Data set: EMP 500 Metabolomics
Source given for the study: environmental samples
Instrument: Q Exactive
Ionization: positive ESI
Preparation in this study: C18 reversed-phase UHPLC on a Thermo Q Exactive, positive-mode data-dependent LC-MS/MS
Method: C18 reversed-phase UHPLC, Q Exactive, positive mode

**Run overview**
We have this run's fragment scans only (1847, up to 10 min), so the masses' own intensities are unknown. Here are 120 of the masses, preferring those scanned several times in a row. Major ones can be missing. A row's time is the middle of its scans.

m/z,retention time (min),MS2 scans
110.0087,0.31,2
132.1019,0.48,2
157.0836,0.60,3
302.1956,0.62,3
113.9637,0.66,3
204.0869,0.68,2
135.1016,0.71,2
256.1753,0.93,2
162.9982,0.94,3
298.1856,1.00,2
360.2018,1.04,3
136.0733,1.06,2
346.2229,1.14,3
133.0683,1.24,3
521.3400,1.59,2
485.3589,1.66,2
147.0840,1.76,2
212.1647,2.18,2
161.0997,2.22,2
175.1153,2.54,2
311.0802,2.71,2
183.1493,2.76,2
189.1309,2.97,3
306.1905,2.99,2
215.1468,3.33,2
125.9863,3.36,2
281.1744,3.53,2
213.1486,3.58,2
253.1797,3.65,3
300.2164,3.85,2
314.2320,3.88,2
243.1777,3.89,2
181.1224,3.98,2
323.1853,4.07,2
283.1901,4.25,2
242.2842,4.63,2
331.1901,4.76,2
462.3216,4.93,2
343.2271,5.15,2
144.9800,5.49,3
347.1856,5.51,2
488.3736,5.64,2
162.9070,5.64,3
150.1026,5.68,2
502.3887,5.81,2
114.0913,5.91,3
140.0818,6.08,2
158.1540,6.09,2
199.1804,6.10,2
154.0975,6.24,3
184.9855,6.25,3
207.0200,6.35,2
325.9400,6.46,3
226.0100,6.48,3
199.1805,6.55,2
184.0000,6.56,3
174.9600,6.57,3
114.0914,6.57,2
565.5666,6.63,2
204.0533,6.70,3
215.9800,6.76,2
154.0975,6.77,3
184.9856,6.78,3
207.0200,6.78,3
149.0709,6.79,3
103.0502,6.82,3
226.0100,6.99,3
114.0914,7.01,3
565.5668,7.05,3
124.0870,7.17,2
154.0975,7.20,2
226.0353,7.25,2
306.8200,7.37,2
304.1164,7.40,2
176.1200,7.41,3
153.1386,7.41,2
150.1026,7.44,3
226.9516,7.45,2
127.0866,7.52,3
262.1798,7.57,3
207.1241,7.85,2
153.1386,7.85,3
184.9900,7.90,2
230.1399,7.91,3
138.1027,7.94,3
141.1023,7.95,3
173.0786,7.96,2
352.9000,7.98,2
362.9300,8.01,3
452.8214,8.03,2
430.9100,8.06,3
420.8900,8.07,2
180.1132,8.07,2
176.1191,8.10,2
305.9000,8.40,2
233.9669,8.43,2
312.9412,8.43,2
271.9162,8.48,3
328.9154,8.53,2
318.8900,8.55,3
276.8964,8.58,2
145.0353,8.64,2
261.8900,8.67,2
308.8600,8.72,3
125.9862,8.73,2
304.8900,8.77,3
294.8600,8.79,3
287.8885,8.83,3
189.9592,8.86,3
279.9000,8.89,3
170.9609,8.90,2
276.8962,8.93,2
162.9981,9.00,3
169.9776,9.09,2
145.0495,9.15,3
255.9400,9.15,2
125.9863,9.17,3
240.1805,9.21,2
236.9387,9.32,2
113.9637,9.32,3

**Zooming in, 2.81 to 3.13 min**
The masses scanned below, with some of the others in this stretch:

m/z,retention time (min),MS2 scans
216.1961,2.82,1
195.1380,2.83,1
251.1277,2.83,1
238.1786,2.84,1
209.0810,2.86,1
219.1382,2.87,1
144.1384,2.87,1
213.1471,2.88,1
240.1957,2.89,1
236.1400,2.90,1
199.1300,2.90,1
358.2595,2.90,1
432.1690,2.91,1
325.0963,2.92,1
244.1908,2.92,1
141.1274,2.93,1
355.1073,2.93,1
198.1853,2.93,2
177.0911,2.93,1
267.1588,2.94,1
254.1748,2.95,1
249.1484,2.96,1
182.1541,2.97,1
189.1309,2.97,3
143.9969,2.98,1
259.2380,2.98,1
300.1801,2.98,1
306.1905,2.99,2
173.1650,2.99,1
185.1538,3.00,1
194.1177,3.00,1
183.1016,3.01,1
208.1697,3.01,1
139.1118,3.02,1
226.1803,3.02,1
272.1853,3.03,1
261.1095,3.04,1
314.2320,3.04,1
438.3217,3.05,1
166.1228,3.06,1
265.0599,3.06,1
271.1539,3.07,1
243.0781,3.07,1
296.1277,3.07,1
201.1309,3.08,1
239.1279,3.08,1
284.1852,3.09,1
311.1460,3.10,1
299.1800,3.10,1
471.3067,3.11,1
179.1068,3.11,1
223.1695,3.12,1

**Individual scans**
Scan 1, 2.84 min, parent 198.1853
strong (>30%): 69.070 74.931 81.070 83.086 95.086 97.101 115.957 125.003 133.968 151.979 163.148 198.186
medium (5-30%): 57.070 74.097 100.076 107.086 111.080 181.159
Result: Ion formula C12H24NO+; adduct and structure open. This scan alone may not settle the call. Confidence 0.92.
Assigned peaks:
  57.070 C4H9+ (C8H15NO lost)
  69.070 C5H9+ (C7H15NO lost)
  74.097 C4H12N+ (C8H12O lost)
  81.070 C6H9+ (C6H15NO lost)
  83.086 C6H11+ (C6H13NO lost)
  95.086 C7H11+ (C5H13NO lost)
  97.101 C7H13+ (C5H11NO lost)
  100.076 C5H10NO+ (C7H14 lost)
  107.086 C8H11+
  111.080 C7H11O+ (C5H13N lost)
  163.148 C12H19+ (H2O + NH3 lost)
  181.159 C12H21O+ (NH3 lost)
  198.186 C12H24NO+ precursor

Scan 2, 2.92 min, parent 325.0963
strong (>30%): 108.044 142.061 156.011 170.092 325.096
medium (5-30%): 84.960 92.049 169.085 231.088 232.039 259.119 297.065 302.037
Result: Level 3: related to the [M+H]+ ion of sulfacytine, CCn1ccc(NS(=O)(=O)c2ccc(N)cc2)nc1=O, with +CH2O (+30.0106 Da). Likely C13H16N4O4S, observed as [M+H]+. The link is tentative.
Assigned peaks:
  92.049 C6H6N+
  108.044 C6H6NO+
  142.061 C5H8N3O2+ (C8H9NO2S lost)
  156.011 C6H6NO2S+ (C7H11N3O2 lost)
  170.092 C7H12N3O2+ (C6H5NO2S lost)
  325.096 C13H17N4O4S+ precursor

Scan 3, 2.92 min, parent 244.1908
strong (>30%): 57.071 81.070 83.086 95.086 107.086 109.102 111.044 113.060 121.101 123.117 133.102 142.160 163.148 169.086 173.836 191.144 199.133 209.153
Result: Ion formula C13H26NO3+; adduct and structure open. Confidence 0.98.
Assigned peaks:
  57.071 C4H9+ (C9H17NO3 lost)
  81.070 C6H9+ (C7H17NO3 lost)
  83.086 C6H11+ (C7H15NO3 lost)
  95.086 C7H11+ (C6H15NO3 lost)
  107.086 C8H11+
  109.102 C8H13+ (C5H13NO3 lost)
  111.044 C6H7O2+
  113.060 C6H9O2+ (C7H17NO lost)
  121.101 C9H13+
  123.117 C9H15+ (C4H11NO3 lost)
  133.102 C10H13+
  163.148 C12H19+
  191.144 C13H19O+ (2 H2O + NH3 lost)
  199.133 C11H19O3+ (C2H7N lost)
  209.153 C13H21O2+ (H2O + NH3 lost)

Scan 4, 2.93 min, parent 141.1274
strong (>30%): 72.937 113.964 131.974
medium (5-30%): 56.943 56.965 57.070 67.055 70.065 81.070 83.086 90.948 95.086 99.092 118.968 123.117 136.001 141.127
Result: Likely formula C9H16O ([M+H]+, ion C9H17O+). Some main peaks are unassigned, so the spectrum may be mixed.

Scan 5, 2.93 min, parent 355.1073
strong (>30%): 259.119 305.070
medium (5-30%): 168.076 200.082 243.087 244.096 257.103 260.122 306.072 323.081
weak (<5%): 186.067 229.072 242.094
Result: Likely formula C14H18N4O5S ([M+H]+, ion C14H19N4O5S+). Confidence 0.97.
Assigned peaks:
  168.076 C7H10N3O2+ (C7H9NO3S lost)
  186.067 C10H8N3O+ (C4H11NO4S lost)
  200.082 C11H10N3O+ (C3H9NO4S lost)
  229.072 C11H9N4O2+
  242.094 C13H12N3O2+
  243.087 C12H11N4O2+
  244.096 C12H12N4O2+•
  257.103 C13H13N4O2+
  259.119 C13H15N4O2+ (CH4O3S lost)
  305.070 C13H13N4O3S+
  323.081 C13H15N4O4S+ (CH4O lost)

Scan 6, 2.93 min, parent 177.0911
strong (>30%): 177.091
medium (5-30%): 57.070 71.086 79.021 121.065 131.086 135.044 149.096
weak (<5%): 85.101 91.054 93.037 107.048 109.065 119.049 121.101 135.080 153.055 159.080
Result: Ion formula C11H13O2+; adduct and structure open. Confidence 1.00.
Assigned peaks:
  57.070 C4H9+ (C7H4O2 lost)
  91.054 C7H7+ (C4H6O2 lost)
  107.048 C7H7O+ (C4H6O lost)
  109.065 C7H9O+ (C4H4O lost)
  119.049 C8H7O+ (C3H6O lost)
  121.065 C8H9O+ (C3H4O lost)
  121.101 C9H13+ (C2O2 lost)
  131.086 C10H11+ (CH2O2 lost)
  135.044 C8H7O2+ (C3H6 lost)
  135.080 C9H11O+ (C2H2O lost)
  149.096 C10H13O+ (CO lost)
  159.080 C11H11O+ (H2O lost)
  177.091 C11H13O2+ precursor

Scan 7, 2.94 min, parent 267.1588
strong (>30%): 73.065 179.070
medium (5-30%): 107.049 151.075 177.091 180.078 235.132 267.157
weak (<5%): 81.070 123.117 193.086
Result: Ion formula C15H23O4+; adduct and structure open. Confidence 1.00.
Assigned peaks:
  73.065 C4H9O+ (C11H14O3 lost)
  81.070 C6H9+ (C9H14O4 lost)
  107.049 C7H7O+ (C8H16O3 lost)
  123.117 C9H15+ (C6H8O4 lost)
  151.075 C9H11O2+ (C6H12O2 lost)
  177.091 C11H13O2+ (C4H10O2 lost)
  179.070 C10H11O3+ (C5H12O lost)
  193.086 C11H13O3+ (C4H10O lost)
  235.132 C14H19O3+ (CH4O lost)
  267.157 C15H23O4+ precursor

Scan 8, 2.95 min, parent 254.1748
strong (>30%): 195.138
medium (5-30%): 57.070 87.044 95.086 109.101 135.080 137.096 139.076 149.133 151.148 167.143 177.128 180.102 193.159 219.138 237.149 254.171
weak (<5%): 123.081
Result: Ion formula C14H24NO3+; adduct and structure open. Confidence 0.96.
Assigned peaks:
  57.070 C4H9+ (C10H15NO3 lost)
  87.044 C4H7O2+ (C10H17NO lost)
  95.086 C7H11+ (C7H13NO3 lost)
  109.101 C8H13+ (C6H11NO3 lost)
  123.081 C8H11O+ (C6H13NO2 lost)
  135.080 C9H11O+ (C5H13NO2 lost)
  137.096 C9H13O+ (C5H11NO2 lost)
  139.076 C8H11O2+ (C6H13NO lost)
  149.133 C11H17+ (C3H7NO3 lost)
  151.148 C11H19+ (C3H5NO3 lost)
  167.143 C11H19O+ (C3H5NO2 lost)
  177.128 C12H17O+ (C2H7NO2 lost)
  180.102 C10H14NO2+ (C4H10O lost)
  193.159 C13H21O+ (CH3NO2 lost)
  195.138 C12H19O2+ (C2H5NO lost)
  219.138 C14H19O2+ (H2O + NH3 lost)
  237.149 C14H21O3+ (NH3 lost)

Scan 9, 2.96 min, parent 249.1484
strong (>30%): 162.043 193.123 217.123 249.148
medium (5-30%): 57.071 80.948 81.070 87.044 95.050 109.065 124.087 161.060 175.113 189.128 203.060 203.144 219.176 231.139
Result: Ion formula C15H21O3+; adduct and structure open. Confidence 0.99.
Assigned peaks:
  57.071 C4H9+ (C11H12O3 lost)
  81.070 C6H9+ (C9H12O3 lost)
  87.044 C4H7O2+ (C11H14O lost)
  95.050 C6H7O+ (C9H14O2 lost)
  109.065 C7H9O+ (C8H12O2 lost)
  161.060 C10H9O2+ (C5H12O lost)
  175.113 C12H15O+ (C3H6O2 lost)
  189.128 C13H17O+ (C2H4O2 lost)
  193.123 C12H17O2+ (C3H4O lost)
  203.144 C14H19O+ (CH2O2 lost)
  217.123 C14H17O2+ (CH4O lost)
  231.139 C15H19O2+ (H2O lost)
  249.148 C15H21O3+ precursor

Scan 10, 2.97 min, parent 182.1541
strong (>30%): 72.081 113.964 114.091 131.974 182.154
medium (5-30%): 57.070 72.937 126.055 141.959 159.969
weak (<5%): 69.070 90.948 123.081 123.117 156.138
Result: Ion formula C11H20NO+; adduct and structure open. This ion alone may not settle the call.

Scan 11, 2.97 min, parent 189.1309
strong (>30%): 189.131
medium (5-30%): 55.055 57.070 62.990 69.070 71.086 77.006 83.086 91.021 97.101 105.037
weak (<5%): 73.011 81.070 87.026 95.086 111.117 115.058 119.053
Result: Ion formula C10H21OS+; adduct and structure open. Confidence 1.00.
Assigned peaks:
  55.055 C4H7+ (C6H14OS lost)
  57.070 C4H9+ (C6H12OS lost)
  62.990 CH3OS+ (C9H18 lost)
  69.070 C5H9+ (C5H12OS lost)
  71.086 C5H11+ (C5H10OS lost)
  73.011 C3H5S+ (C7H16O lost)
  77.006 C2H5OS+ (C8H16 lost)
  81.070 C6H9+
  83.086 C6H11+ (C4H10OS lost)
  87.026 C4H7S+ (C6H14O lost)
  91.021 C3H7OS+ (C7H14 lost)
  95.086 C7H11+
  97.101 C7H13+ (C3H8OS lost)
  105.037 C4H9OS+ (C6H12 lost)
  111.117 C8H15+ (C2H6OS lost)
  115.058 C6H11S+ (C4H10O lost)
  119.053 C5H11OS+ (C5H10 lost)
  189.131 C10H21OS+ precursor

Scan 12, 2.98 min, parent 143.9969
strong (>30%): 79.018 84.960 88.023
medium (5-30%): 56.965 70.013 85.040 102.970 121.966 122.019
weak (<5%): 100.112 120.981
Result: Low-mass fragments fit 79.018 C5H3O+. No confident formula. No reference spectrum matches.

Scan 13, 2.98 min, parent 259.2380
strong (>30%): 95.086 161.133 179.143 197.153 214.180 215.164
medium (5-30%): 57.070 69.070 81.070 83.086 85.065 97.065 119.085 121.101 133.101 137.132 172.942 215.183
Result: Likely formula C14H30N2O2 ([M+H]+, ion C14H31N2O2+). This scan alone may not settle the call. Confidence 0.75.
Assigned peaks:
  57.070 C4H9+
  69.070 C5H9+ (C9H22N2O2 lost)
  81.070 C6H9+
  83.086 C6H11+ (C8H20N2O2 lost)
  85.065 C5H9O+ (C9H22N2O lost)
  95.086 C7H11+
  97.065 C6H9O+
  119.085 C9H11+
  121.101 C9H13+
  133.101 C10H13+
  137.132 C10H17+
  214.180 C12H24NO2+ (C2H7N lost)

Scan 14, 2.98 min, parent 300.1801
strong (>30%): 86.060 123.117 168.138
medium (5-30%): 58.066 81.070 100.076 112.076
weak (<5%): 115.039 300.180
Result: Ion formula C15H26NO5+; adduct and structure open. Confidence 1.00.
Assigned peaks:
  58.066 C3H8N+
  81.070 C6H9+
  86.060 C4H8NO+
  100.076 C5H10NO+
  112.076 C6H10NO+ (C9H16O4 lost)
  115.039 C5H7O3+ (C10H19NO2 lost)
  123.117 C9H15+ (C6H11NO5 lost)
  168.138 C10H18NO+ (C5H8O4 lost)
  300.180 C15H26NO5+ precursor

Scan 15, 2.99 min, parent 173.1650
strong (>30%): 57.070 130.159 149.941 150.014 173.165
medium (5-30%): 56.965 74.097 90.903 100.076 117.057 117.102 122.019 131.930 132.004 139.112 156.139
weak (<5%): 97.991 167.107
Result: [M+H]+ of C9H20N2O; a weak lead is 1,1-dibutylurea, CCCCN(CCCC)C(N)=O or something close to it. Confidence 0.51.
Ranked candidates for C9H20N2O [M+H]+:
  1,1-dibutylurea, CCCCN(CCCC)C(N)=O 0.23
  other 0.77
Assigned peaks:
  57.070 C4H9+ (C5H12N2O lost)
  74.097 C4H12N+ (C5H9NO lost)
  100.076 C5H10NO+ (C4H11N lost)
  117.102 C5H13N2O+ (C4H8 lost)
  130.159 C8H20N+ (HNCO lost)
  156.139 C9H18NO+ (NH3 lost)
  173.165 C9H21N2O+ precursor

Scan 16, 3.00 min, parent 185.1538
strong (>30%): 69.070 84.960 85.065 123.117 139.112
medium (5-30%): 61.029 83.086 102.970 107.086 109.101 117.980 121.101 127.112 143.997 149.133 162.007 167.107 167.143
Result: Likely formula C11H20O2 ([M+H]+, ion C11H21O2+). Confidence 0.93.
Ranked candidates for C11H20O2 [M+H]+:
  delta-Undecalactone, CCCCCCC1CCCC(=O)O1 0.06
  1-(2-hydroxy-2,6,6-trimethylcyclohexyl)ethanone, CC(=O)C1C(C)(C)CCCC1(C)O 0.05
  other 0.89
Assigned peaks:
  61.029 C2H5O2+ (C9H16 lost)
  69.070 C5H9+ (C6H12O2 lost)
  83.086 C6H11+ (C5H10O2 lost)
  85.065 C5H9O+ (C6H12O lost)
  107.086 C8H11+
  109.101 C8H13+ (C3H8O2 lost)
  121.101 C9H13+
  123.117 C9H15+ (C2H6O2 lost)
  127.112 C8H15O+ (C3H6O lost)
  139.112 C9H15O+ (C2H6O lost)
  149.133 C11H17+ (2 H2O lost)
  167.143 C11H19O+ (H2O lost)

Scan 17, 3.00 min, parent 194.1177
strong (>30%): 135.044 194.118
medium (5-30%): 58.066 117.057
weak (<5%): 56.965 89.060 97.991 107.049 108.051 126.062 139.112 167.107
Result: Likely formula C11H16NO2 ([M]+, ion C11H16NO2+). Confidence 0.83.
Ranked candidates for C11H16NO2 [M]+:
  (4-carboxyphenyl)methyl-trimethylazanium, C[N+](C)(C)Cc1ccc(C(=O)O)cc1 0.57
  (3-carboxyphenyl)methyl-trimethylazanium, C[N+](C)(C)Cc1cccc(C(=O)O)c1 0.06
  other 0.37
Assigned peaks:
  58.066 C3H8N+ (C8H8O2 lost)
  107.049 C7H7O+ (C4H9NO lost)
  117.057 C8H7N+•
  135.044 C8H7O2+ (C3H9N lost)
  139.112 C9H15O+ (C2HNO lost)
  167.107 C10H15O2+ (HCN lost)
  194.118 C11H16NO2+ precursor

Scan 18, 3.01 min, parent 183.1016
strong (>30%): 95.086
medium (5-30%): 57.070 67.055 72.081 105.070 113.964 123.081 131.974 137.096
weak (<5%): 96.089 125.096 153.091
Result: Likely formula C10H14O3 ([M+H]+, ion C10H15O3+). Confidence 0.80.
Ranked candidates for C10H14O3 [M+H]+:
  methyl 3,3-dimethyl-6-oxocyclohexene-1-carboxylate, COC(=O)C1=CC(C)(C)CCC1=O 0.15
  methyl 2,6-dimethyl-4-oxocyclohex-2-ene-1-carboxylate, COC(=O)C1C(C)=CC(=O)CC1C 0.11
  (3,6-dimethyl-2-oxocyclohex-3-en-1-yl) acetate, CC(=O)OC1C(=O)C(C)=CCC1C 0.05
  other 0.69
Assigned peaks:
  57.070 C4H9+ (C6H6O3 lost)
  67.055 C5H7+ (C5H8O3 lost)
  95.086 C7H11+ (C3H4O3 lost)
  105.070 C8H9+ (C2H6O3 lost)
  123.081 C8H11O+ (C2H4O2 lost)
  125.096 C8H13O+ (C2H2O2 lost)
  137.096 C9H13O+ (CH2O2 lost)
  153.091 C9H13O2+ (CH2O lost)

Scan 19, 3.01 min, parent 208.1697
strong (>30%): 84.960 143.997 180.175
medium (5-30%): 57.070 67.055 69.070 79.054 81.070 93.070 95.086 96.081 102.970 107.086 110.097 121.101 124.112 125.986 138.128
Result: Tentative composition C13H22NO+. Confidence 0.58.
Ranked candidates for C13H23NO2 [M+H-H2O]+:
  12-cyanododecanoic acid, N#CCCCCCCCCCCCC(=O)O 0.12
  other 0.88
Assigned peaks:
  57.070 C4H9+ (C9H13NO lost)
  67.055 C5H7+ (C8H15NO lost)
  69.070 C5H9+ (C8H13NO lost)
  79.054 C6H7+ (C7H15NO lost)
  81.070 C6H9+ (C7H13NO lost)
  93.070 C7H9+ (C6H13NO lost)
  95.086 C7H11+ (C6H11NO lost)
  96.081 C6H10N+ (C7H12O lost)
  107.086 C8H11+ (C5H11NO lost)
  110.097 C7H12N+ (C6H10O lost)
  121.101 C9H13+ (C4H9NO lost)
  124.112 C8H14N+ (C5H8O lost)
  138.128 C9H16N+ (C4H6O lost)
  180.175 C12H22N+ (CO lost)

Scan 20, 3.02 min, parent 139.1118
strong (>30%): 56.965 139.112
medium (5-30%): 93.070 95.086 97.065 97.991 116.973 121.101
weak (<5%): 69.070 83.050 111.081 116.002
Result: Ion formula C9H15O+; adduct and structure open.

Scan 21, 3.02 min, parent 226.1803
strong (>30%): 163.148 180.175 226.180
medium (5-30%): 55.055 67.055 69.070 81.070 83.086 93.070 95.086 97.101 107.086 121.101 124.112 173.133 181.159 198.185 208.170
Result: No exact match. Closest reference: FA 13:1;O2 ([M+H-H2O]+ 227.1642), shifted by -0.9840 (+HN -O). Ion formula C13H24NO2+. Suggests O replaced by NH (such as acid to amide). Treat the relationship as a lead only.
Assigned peaks:
  55.055 C4H7+ (C9H17NO2 lost)
  67.055 C5H7+ (C8H17NO2 lost)
  69.070 C5H9+ (C8H15NO2 lost)
  81.070 C6H9+ (C7H15NO2 lost)
  83.086 C6H11+ (C7H13NO2 lost)
  93.070 C7H9+ (C6H15NO2 lost)
  95.086 C7H11+ (C6H13NO2 lost)
  97.101 C7H13+ (C6H11NO2 lost)
  107.086 C8H11+ (C5H13NO2 lost)
  121.101 C9H13+ (C4H11NO2 lost)
  124.112 C8H14N+ (C5H10O2 lost)
  163.148 C12H19+ (CH5NO2 lost)
  180.175 C12H22N+ (CH2O2 lost)
  181.159 C12H21O+ (CH3NO lost)
  226.180 C13H24NO2+ precursor

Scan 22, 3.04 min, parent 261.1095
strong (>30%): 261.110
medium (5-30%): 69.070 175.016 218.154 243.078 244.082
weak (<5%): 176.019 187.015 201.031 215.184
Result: Tentative composition C13H18NaO4+. This scan alone may not settle the call.

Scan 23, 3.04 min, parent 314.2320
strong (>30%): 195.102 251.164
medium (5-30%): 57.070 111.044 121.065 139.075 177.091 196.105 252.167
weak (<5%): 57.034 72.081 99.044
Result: Ion formula C17H32NO4+; adduct and structure open. This scan alone may not settle the call. Some main peaks are unassigned, so the spectrum may be mixed.

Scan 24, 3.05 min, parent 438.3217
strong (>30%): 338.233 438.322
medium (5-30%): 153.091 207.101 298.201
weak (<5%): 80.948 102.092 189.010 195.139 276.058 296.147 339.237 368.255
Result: Tentative composition C25H44NO5+. This scan alone may not settle the call. Confidence 0.80.
Assigned peaks:
  102.092 C5H12NO+
  153.091 C9H13O2+
  195.139 C12H19O2+
  207.101 C12H15O3+
  298.201 C16H28NO4+ (C9H16O lost)
  338.233 C19H32NO4+ (C6H12O lost)
  438.322 C25H44NO5+ precursor

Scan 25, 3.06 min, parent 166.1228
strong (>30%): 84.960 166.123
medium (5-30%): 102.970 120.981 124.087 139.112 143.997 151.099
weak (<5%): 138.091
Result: Tentative composition C10H16NO+. Some main peaks are unassigned, so the spectrum may be mixed.

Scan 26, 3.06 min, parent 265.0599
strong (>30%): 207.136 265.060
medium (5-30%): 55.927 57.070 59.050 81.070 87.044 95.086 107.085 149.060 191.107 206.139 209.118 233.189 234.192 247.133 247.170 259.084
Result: Tentative composition C11H15NaO4P+. This ion alone may not settle the call.

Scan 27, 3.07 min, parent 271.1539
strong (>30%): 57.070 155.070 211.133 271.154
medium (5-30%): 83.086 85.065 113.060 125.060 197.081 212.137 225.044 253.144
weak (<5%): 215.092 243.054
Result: Tentative composition C14H23O5+. Confidence 0.77.
Assigned peaks:
  57.070 C4H9+
  83.086 C6H11+ (C8H12O5 lost)
  85.065 C5H9O+ (C9H14O4 lost)
  113.060 C6H9O2+ (C8H14O3 lost)
  125.060 C7H9O2+ (C7H14O3 lost)
  155.070 C8H11O3+ (C6H12O2 lost)
  197.081 C10H13O4+ (C4H10O lost)
  211.133 C12H19O3+ (C2H4O2 lost)
  215.092 C10H15O5+ (C4H8 lost)
  253.144 C14H21O4+ (H2O lost)
  271.154 C14H23O5+ precursor

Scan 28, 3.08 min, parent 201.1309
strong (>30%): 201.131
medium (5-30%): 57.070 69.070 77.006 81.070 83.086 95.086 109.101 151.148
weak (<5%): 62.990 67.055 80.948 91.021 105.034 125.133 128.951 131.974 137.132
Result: Ion formula C11H21OS+; adduct and structure open. Confidence 0.99.
Assigned peaks:
  57.070 C4H9+ (C7H12OS lost)
  62.990 CH3OS+ (C10H18 lost)
  67.055 C5H7+ (C6H14OS lost)
  69.070 C5H9+ (C6H12OS lost)
  77.006 C2H5OS+ (C9H16 lost)
  81.070 C6H9+ (C5H12OS lost)
  83.086 C6H11+ (C5H10OS lost)
  91.021 C3H7OS+ (C8H14 lost)
  95.086 C7H11+ (C4H10OS lost)
  109.101 C8H13+ (C3H8OS lost)
  125.133 C9H17+ (C2H4OS lost)
  137.132 C10H17+ (CH4OS lost)
  151.148 C11H19+ (H2OS lost)
  201.131 C11H21OS+ precursor

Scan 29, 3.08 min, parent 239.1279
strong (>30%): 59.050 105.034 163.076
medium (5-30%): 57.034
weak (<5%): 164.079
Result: Likely formula C13H18O4 ([M+H]+, ion C13H19O4+). Confidence 0.98.
Ranked candidates for C13H18O4 [M+H]+:
  2-[2-(2-methoxyethoxy)ethoxy]-1-phenylethanone, COCCOCCOCC(=O)c1ccccc1 0.14
  1-(2-hydroxypropoxy)propan-2-yl benzoate, CC(O)COCC(C)OC(=O)c1ccccc1 0.09
  other 0.77
Assigned peaks:
  57.034 C3H5O+ (C10H14O3 lost)
  59.050 C3H7O+ (C10H12O3 lost)
  105.034 C7H5O+ (C6H14O3 lost)
  163.076 C10H11O2+ (C3H8O2 lost)

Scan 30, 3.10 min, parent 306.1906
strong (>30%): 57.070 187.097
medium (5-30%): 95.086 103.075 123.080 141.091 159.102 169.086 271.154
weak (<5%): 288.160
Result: Likely formula C14H24O6 ([M+NH4]+, ion C14H28NO6+). Confidence 0.94.
Assigned peaks:
  57.070 C4H9+
  95.086 C7H11+
  103.075 C5H11O2+
  123.080 C8H11O+
  141.091 C8H13O2+ (C6H15NO4 lost)
  159.102 C8H15O3+ (C6H13NO3 lost)
  187.097 C9H15O4+ (C5H13NO2 lost)
  271.154 C14H23O5+ (H2O + NH3 lost)

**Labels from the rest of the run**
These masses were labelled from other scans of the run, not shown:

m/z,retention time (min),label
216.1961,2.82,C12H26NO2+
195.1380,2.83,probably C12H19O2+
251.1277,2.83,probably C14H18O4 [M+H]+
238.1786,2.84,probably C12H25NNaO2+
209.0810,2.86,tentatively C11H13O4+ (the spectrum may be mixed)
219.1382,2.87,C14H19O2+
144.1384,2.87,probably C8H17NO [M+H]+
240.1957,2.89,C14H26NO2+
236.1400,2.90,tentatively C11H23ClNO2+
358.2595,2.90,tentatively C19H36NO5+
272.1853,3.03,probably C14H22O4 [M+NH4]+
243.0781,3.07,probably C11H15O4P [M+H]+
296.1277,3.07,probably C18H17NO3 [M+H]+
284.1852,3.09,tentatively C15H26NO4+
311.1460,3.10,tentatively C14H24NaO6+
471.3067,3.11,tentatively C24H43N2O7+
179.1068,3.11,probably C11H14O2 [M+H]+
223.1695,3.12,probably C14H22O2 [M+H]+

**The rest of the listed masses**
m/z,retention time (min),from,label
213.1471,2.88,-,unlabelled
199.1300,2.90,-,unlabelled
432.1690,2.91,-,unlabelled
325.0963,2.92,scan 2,probably C13H16N4O4S [M+H]+
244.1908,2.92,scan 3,C13H26NO3+
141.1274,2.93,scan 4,probably C9H16O [M+H]+ (the spectrum may be mixed)
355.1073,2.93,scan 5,probably C14H18N4O5S [M+H]+
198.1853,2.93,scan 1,probably C12H24NO+
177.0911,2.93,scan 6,C11H13O2+
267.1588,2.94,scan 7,C15H23O4+
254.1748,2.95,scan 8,C14H24NO3+
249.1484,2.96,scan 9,C15H21O3+
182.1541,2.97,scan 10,probably C11H20NO+
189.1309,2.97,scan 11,C10H21OS+
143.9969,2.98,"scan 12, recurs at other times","unlabelled (perhaps background, or a peak's tail)"
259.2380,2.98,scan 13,probably C14H30N2O2 [M+H]+
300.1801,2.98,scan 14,C15H26NO5+
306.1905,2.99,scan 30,probably C14H24O6 [M+NH4]+
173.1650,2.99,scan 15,"tentatively 1,1-dibutylurea or an isomer, C9H20N2O [M+H]+"
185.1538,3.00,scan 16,probably C11H20O2 [M+H]+
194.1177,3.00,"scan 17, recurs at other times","probably C11H16NO2 [M]+ (perhaps background, or a peak's tail)"
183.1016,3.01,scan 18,probably C10H14O3 [M+H]+
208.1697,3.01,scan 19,tentatively C13H22NO+
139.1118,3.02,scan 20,probably C9H15O+
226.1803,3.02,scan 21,C13H24NO2+
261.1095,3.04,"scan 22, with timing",probably [M+Na]+ of the molecule that gives 239.1279 (C13H18O4)
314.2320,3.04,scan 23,probably C17H32NO4+ (the spectrum may be mixed)
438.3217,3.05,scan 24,tentatively C25H44NO5+
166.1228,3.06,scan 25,tentatively C10H16NO+ (the spectrum may be mixed)
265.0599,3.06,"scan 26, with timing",probably [M+Na]+ of the molecule that gives 243.0781 (C11H15O4P)
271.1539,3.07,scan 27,tentatively C14H23O5+
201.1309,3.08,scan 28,C11H21OS+
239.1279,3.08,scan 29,probably C13H18O4 [M+H]+
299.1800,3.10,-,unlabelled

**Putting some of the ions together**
- At 3.07 min, 2 masses probably come from one molecule, C11H15O4P: 243.0781 [M+H]+ and 265.0599 [M+Na]+.
- At 3.08 min, 2 masses probably come from one molecule, C13H18O4: 239.1279 [M+H]+ and 261.1095 [M+Na]+.